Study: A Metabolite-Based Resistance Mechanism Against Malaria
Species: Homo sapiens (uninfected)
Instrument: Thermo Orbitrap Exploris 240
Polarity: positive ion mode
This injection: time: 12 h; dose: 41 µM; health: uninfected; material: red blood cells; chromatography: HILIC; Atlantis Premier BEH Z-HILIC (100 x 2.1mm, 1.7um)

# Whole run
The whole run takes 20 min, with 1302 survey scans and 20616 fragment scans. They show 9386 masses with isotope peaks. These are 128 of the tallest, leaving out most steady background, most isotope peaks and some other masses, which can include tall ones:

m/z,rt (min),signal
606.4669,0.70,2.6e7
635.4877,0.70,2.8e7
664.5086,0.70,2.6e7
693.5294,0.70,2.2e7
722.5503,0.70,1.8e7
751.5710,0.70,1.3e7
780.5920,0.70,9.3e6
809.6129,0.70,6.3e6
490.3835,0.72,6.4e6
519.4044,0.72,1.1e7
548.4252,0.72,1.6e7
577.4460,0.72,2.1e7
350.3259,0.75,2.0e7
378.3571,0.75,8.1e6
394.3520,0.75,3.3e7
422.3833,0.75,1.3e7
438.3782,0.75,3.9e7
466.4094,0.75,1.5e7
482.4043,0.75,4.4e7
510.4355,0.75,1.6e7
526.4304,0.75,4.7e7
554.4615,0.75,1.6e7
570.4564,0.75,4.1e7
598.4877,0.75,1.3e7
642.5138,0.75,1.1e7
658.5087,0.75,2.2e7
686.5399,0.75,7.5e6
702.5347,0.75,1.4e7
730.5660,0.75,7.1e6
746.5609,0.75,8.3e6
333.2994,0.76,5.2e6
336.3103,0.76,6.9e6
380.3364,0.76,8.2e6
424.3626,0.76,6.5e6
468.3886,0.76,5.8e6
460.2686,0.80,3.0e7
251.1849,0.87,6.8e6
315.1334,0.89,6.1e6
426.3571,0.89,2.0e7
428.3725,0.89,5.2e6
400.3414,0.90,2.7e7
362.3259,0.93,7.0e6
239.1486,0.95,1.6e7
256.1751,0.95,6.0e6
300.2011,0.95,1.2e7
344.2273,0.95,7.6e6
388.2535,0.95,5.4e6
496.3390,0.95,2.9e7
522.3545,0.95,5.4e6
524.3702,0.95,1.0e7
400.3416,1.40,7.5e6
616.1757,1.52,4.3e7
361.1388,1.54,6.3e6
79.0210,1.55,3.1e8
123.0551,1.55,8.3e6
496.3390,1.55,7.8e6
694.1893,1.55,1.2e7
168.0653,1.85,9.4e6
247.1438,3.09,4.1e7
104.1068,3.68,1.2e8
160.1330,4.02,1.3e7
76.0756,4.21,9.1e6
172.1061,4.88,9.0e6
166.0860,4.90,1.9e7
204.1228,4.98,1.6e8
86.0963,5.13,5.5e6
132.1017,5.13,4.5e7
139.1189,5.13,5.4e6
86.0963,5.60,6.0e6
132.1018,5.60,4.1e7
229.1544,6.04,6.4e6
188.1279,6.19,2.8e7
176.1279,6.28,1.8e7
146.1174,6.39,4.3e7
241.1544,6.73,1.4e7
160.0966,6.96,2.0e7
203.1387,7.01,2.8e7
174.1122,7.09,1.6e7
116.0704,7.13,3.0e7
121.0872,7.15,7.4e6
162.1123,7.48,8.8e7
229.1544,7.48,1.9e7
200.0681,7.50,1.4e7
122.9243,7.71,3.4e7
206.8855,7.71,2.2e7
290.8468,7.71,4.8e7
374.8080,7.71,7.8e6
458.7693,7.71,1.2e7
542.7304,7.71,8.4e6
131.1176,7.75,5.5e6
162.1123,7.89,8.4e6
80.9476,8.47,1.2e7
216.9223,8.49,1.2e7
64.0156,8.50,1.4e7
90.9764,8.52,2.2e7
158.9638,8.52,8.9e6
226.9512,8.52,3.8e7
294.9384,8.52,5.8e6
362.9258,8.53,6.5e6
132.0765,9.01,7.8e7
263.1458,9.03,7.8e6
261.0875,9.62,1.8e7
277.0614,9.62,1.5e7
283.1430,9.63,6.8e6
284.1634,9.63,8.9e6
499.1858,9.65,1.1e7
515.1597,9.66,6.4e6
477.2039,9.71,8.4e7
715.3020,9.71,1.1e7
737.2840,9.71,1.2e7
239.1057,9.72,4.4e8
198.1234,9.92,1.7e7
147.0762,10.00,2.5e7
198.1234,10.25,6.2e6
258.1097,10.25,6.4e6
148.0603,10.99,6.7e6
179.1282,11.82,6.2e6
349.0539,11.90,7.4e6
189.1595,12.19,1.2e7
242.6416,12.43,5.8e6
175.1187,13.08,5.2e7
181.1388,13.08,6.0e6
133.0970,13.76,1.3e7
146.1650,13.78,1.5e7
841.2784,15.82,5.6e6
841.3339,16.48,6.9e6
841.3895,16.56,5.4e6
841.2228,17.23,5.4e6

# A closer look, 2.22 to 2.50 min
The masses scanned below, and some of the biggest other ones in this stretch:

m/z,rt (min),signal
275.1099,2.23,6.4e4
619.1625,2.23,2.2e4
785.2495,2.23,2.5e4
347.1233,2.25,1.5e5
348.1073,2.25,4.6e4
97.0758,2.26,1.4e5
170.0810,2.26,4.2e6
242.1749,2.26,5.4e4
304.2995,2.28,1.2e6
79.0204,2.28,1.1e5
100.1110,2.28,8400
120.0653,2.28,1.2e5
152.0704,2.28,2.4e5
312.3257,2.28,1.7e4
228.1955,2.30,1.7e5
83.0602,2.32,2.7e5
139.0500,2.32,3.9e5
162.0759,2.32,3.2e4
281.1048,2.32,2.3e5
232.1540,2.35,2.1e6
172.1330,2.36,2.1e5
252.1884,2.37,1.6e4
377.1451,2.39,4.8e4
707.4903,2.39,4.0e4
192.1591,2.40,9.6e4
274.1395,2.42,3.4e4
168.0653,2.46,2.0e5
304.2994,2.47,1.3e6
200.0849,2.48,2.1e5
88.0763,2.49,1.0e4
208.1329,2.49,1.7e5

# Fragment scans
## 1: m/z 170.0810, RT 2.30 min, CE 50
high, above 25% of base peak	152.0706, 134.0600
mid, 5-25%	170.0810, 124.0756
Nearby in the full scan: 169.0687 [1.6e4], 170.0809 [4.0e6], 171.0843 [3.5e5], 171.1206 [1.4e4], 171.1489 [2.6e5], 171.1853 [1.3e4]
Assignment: [M+H]+ of pyridoxine (C8H11NO3); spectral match. Cc1ncc(CO)c(CO)c1O. Compound class: Organoheterocyclic compounds > Pyridines and derivatives.
Assigned peaks:
- 124.0756 = C7H10NO+ (CH2O2 lost)
- 134.0600 = C8H8NO+ (2 H2O lost)
- 152.0706 = C8H10NO2+ (H2O lost)
- 170.0810 = C8H12NO3+ precursor

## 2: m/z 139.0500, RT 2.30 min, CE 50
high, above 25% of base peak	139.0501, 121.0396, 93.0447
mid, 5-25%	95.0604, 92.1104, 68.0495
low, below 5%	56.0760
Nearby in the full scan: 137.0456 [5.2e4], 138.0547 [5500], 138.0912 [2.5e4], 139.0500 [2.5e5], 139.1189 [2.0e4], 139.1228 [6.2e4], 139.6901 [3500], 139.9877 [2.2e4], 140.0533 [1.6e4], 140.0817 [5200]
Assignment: Ion formula C6H7N2O2+; adduct and structure open. Confidence 1.00. Likely class: Azoles.
Assigned peaks:
- 68.0495 = C4H6N+ (C2HNO2 lost)
- 93.0447 = C5H5N2+ (CH2O2 lost)
- 95.0604 = C5H7N2+ (CO2 lost)
- 121.0396 = C6H5N2O+ (H2O lost)
- 139.0501 = C6H7N2O2+ precursor

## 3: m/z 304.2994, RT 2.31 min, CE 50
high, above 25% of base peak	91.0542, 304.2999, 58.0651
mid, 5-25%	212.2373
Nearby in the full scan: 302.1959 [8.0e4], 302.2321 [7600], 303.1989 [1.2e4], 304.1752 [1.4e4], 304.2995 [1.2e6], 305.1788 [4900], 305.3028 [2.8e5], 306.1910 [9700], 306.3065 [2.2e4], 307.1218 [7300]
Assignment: Benzododecinium, CCCCCCCCCCCC[N+](C)(C)Cc1ccccc1 or a close isomer (C21H38N, [M]+). Confidence 0.97. Likely class: Benzene and substituted derivatives.
Assigned peaks:
- 58.0651 = C3H8N+
- 91.0542 = C7H7+
- 212.2373 = C14H30N+ (C7H8 lost)
- 304.2999 = C21H38N+ precursor

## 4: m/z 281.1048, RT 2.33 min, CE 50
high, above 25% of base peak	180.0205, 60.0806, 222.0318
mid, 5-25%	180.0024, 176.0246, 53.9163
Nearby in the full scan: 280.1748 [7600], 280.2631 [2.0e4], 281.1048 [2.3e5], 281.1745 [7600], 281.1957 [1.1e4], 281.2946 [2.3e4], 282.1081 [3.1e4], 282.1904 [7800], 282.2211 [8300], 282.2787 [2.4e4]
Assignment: Ion formula C14H18ClN2O2+; adduct and structure open. Confidence 1.00.
Assigned peaks:
- 60.0806 = C3H10N+
- 180.0205 = C9H7ClNO+ (C5H11NO lost)
- 222.0318 = C11H9ClNO2+ (C3H9N lost)

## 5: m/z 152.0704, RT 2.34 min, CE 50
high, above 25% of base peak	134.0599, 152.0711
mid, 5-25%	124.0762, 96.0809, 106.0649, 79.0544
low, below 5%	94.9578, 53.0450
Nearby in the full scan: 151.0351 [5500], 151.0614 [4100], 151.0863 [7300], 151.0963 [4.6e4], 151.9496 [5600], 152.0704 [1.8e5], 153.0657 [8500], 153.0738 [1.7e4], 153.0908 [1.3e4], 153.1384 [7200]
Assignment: Comes out with scan 1, and together they fit one molecule, C8H11NO3, as [M+H]+ there and [M+H-H2O]+ here. The ion is then C8H10NO2+.
Assigned peaks:
- 79.0544 = C6H7+ (C2H3NO2 lost)
- 96.0809 = C6H10N+ (C2O2 lost)
- 106.0649 = C7H8N+ (CH2O2 lost)
- 124.0762 = C7H10NO+ (CO lost)
- 134.0599 = C8H8NO+ (H2O lost)
- 152.0711 = C8H10NO2+ precursor

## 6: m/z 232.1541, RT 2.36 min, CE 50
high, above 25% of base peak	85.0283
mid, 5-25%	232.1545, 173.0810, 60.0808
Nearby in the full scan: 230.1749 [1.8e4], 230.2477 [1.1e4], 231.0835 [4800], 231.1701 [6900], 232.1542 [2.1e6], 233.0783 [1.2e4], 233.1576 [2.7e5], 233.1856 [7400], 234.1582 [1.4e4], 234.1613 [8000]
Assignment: Ion formula C11H22NO4+; adduct and structure open. Confidence 1.00. Likely class: Fatty Acyls.
Assigned peaks:
- 60.0808 = C3H10N+ (C8H12O4 lost)
- 85.0283 = C4H5O2+ (C7H17NO2 lost)
- 173.0810 = C8H13O4+ (C3H9N lost)
- 232.1545 = C11H22NO4+ precursor

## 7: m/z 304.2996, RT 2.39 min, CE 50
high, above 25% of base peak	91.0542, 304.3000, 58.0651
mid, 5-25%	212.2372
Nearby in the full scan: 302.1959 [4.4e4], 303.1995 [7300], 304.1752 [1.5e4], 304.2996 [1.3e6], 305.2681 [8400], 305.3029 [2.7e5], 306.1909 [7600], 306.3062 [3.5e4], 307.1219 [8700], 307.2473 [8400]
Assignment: Ion formula C21H38N+; adduct and structure open. Confidence 1.00. Likely class: Benzene and substituted derivatives.
Assigned peaks:
- 58.0651 = C3H8N+
- 91.0542 = C7H7+
- 212.2372 = C14H30N+ (C7H8 lost)
- 304.3000 = C21H38N+ precursor

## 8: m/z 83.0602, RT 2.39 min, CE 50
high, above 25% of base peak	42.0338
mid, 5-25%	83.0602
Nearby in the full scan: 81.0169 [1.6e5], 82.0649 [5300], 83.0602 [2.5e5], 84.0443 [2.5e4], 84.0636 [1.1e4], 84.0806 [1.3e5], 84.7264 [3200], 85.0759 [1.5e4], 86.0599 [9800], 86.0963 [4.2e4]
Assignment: Ion formula C4H7N2+; adduct and structure open. Confidence 1.00.
Assigned peaks:
- 42.0338 = C2H4N+ (C2H3N lost)
- 83.0602 = C4H7N2+ precursor

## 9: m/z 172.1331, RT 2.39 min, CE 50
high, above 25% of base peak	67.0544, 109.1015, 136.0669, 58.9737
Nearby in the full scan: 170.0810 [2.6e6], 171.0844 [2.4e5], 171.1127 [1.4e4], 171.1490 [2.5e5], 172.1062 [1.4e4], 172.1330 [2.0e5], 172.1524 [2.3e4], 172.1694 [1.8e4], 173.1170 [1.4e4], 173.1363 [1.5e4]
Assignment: Ion formula C9H18NO2+; adduct and structure open. Confidence 0.99.
Assigned peaks:
- 67.0544 = C5H7+ (C4H11NO2 lost)
- 109.1015 = C8H13+ (CH5NO2 lost)

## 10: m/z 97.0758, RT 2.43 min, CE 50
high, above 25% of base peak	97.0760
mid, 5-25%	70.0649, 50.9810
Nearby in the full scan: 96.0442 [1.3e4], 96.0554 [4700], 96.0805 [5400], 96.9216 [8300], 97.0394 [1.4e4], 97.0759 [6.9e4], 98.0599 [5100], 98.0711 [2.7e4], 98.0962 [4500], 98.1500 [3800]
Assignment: Ion formula C5H9N2+; adduct and structure open. Confidence 1.00.
Assigned peaks:
- 70.0649 = C4H8N+ (HCN lost)
- 97.0760 = C5H9N2+ precursor

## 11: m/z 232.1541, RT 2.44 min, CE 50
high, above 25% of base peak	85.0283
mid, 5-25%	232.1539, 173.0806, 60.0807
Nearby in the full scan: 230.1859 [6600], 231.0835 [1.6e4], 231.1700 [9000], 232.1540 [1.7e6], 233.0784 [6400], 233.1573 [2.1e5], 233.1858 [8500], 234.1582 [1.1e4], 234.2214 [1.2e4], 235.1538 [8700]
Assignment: Ion formula C11H22NO4+; adduct and structure open. Confidence 1.00. Likely class: Fatty Acyls.
Assigned peaks:
- 60.0807 = C3H10N+ (C8H12O4 lost)
- 85.0283 = C4H5O2+ (C7H17NO2 lost)
- 173.0806 = C8H13O4+ (C3H9N lost)
- 232.1539 = C11H22NO4+ precursor

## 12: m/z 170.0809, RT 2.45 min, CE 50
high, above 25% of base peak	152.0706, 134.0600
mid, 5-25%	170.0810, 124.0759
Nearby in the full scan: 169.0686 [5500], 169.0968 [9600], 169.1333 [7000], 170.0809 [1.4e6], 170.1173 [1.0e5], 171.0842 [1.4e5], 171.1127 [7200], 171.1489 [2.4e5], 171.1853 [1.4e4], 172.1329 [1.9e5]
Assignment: C8H11NO3, seen as [M+H]+; assigned to pyridoxine, Cc1ncc(CO)c(CO)c1O. Confidence 0.90. Likely class: Pyridines and derivatives.
Structure candidates for C8H11NO3 [M+H]+, most likely first:
- pyridoxine, Cc1ncc(CO)c(CO)c1O, p=90%
- other, p=10%
Assigned peaks:
- 124.0759 = C7H10NO+ (CH2O2 lost)
- 134.0600 = C8H8NO+ (2 H2O lost)
- 152.0706 = C8H10NO2+ (H2O lost)
- 170.0810 = C8H12NO3+ precursor

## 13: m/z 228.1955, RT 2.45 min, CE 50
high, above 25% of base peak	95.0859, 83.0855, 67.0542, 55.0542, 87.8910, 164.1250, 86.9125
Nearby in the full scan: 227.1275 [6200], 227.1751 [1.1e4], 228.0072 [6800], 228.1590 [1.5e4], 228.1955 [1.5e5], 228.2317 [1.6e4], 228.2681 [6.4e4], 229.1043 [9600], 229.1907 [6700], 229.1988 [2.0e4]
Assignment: Ion formula C13H26NO2+; adduct and structure open. Confidence 1.00.
Assigned peaks:
- 55.0542 = C4H7+ (C9H19NO2 lost)
- 67.0542 = C5H7+ (C8H19NO2 lost)
- 83.0855 = C6H11+ (C7H15NO2 lost)
- 95.0859 = C7H11+ (C6H15NO2 lost)

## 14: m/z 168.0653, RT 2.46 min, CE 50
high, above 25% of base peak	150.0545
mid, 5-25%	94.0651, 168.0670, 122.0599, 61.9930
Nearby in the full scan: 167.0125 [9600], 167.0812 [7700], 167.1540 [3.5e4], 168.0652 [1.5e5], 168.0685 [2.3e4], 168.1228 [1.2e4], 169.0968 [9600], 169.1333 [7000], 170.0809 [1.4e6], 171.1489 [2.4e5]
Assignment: C8H10NO3+; most likely C8H9NO3 as [M+H]+. No structure assigned. Confidence 0.99. Likely class: Pyridines and derivatives.
Structure candidates for C8H9NO3 [M+H]+, most likely first:
- Pyridoxal, Cc1ncc(CO)c(C=O)c1O, p=15%
- other, p=85%
Assigned peaks:
- 94.0651 = C6H8N+ (C2H2O3 lost)
- 122.0599 = C7H8NO+ (CH2O2 lost)
- 150.0545 = C8H8NO2+ (H2O lost)
- 168.0670 = C8H10NO3+ precursor

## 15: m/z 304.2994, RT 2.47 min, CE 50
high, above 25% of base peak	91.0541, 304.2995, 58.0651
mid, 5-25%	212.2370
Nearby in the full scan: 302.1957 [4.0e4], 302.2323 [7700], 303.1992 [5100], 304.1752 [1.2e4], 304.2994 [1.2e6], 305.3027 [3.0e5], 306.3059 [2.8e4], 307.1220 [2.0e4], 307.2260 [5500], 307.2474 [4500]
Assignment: Benzododecinium, CCCCCCCCCCCC[N+](C)(C)Cc1ccccc1 or a close isomer (C21H38N, [M]+). Confidence 0.97. Likely class: Benzene and substituted derivatives.
Assigned peaks:
- 58.0651 = C3H8N+
- 91.0541 = C7H7+
- 212.2370 = C14H30N+ (C7H8 lost)
- 304.2995 = C21H38N+ precursor

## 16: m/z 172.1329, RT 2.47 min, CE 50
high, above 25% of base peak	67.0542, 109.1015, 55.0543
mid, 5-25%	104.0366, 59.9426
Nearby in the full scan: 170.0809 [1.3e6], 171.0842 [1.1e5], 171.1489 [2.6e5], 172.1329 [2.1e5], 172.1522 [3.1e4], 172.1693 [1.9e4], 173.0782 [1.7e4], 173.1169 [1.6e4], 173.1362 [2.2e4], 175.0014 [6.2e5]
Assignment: Ion formula C9H18NO2+; adduct and structure open. Confidence 1.00.
Assigned peaks:
- 55.0543 = C4H7+ (C5H11NO2 lost)
- 67.0542 = C5H7+ (C4H11NO2 lost)
- 109.1015 = C8H13+ (CH5NO2 lost)

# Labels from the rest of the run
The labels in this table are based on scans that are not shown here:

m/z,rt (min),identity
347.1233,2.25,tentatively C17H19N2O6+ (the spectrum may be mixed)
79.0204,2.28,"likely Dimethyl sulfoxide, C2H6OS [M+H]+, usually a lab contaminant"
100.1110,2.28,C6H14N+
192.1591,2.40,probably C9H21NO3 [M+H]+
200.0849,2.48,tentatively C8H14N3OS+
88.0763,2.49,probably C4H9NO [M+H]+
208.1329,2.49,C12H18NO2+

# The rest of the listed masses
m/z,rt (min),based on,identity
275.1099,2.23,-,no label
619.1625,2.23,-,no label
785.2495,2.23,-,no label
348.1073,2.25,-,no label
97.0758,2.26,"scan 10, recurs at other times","C5H9N2+ (perhaps background, or a peak's tail)"
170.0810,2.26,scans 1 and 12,"putatively pyridoxine, C8H11NO3 [M+H]+"
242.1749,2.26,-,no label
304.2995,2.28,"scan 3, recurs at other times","Benzododecinium or an isomer, C21H38N [M]+, usually a lab contaminant (perhaps background, or a peak's tail)"
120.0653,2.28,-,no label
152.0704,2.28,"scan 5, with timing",probably [M+H-H2O]+ of the molecule that gives 170.0810 (putatively pyridoxine)
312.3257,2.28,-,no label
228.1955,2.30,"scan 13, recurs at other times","C13H26NO2+ (perhaps background, or a peak's tail)"
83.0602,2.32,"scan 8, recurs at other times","C4H7N2+ (perhaps background, or a peak's tail)"
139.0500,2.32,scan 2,C6H7N2O2+
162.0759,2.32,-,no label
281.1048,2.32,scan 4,C14H18ClN2O2+
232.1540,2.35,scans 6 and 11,C11H22NO4+
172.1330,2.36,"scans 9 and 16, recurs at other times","C9H18NO2+ (perhaps background, or a peak's tail)"
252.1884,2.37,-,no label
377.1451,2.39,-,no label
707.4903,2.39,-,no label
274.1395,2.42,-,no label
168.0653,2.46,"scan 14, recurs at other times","probably C8H9NO3 [M+H]+ (perhaps background, or a peak's tail)"
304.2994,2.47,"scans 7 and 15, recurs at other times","Benzododecinium or an isomer, C21H38N [M]+, usually a lab contaminant (perhaps background, or a peak's tail)"

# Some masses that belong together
- At 2.26 min, 2 masses probably come from one molecule, putatively pyridoxine (C8H11NO3): 170.0810 [M+H]+ and 152.0704 [M+H-H2O]+.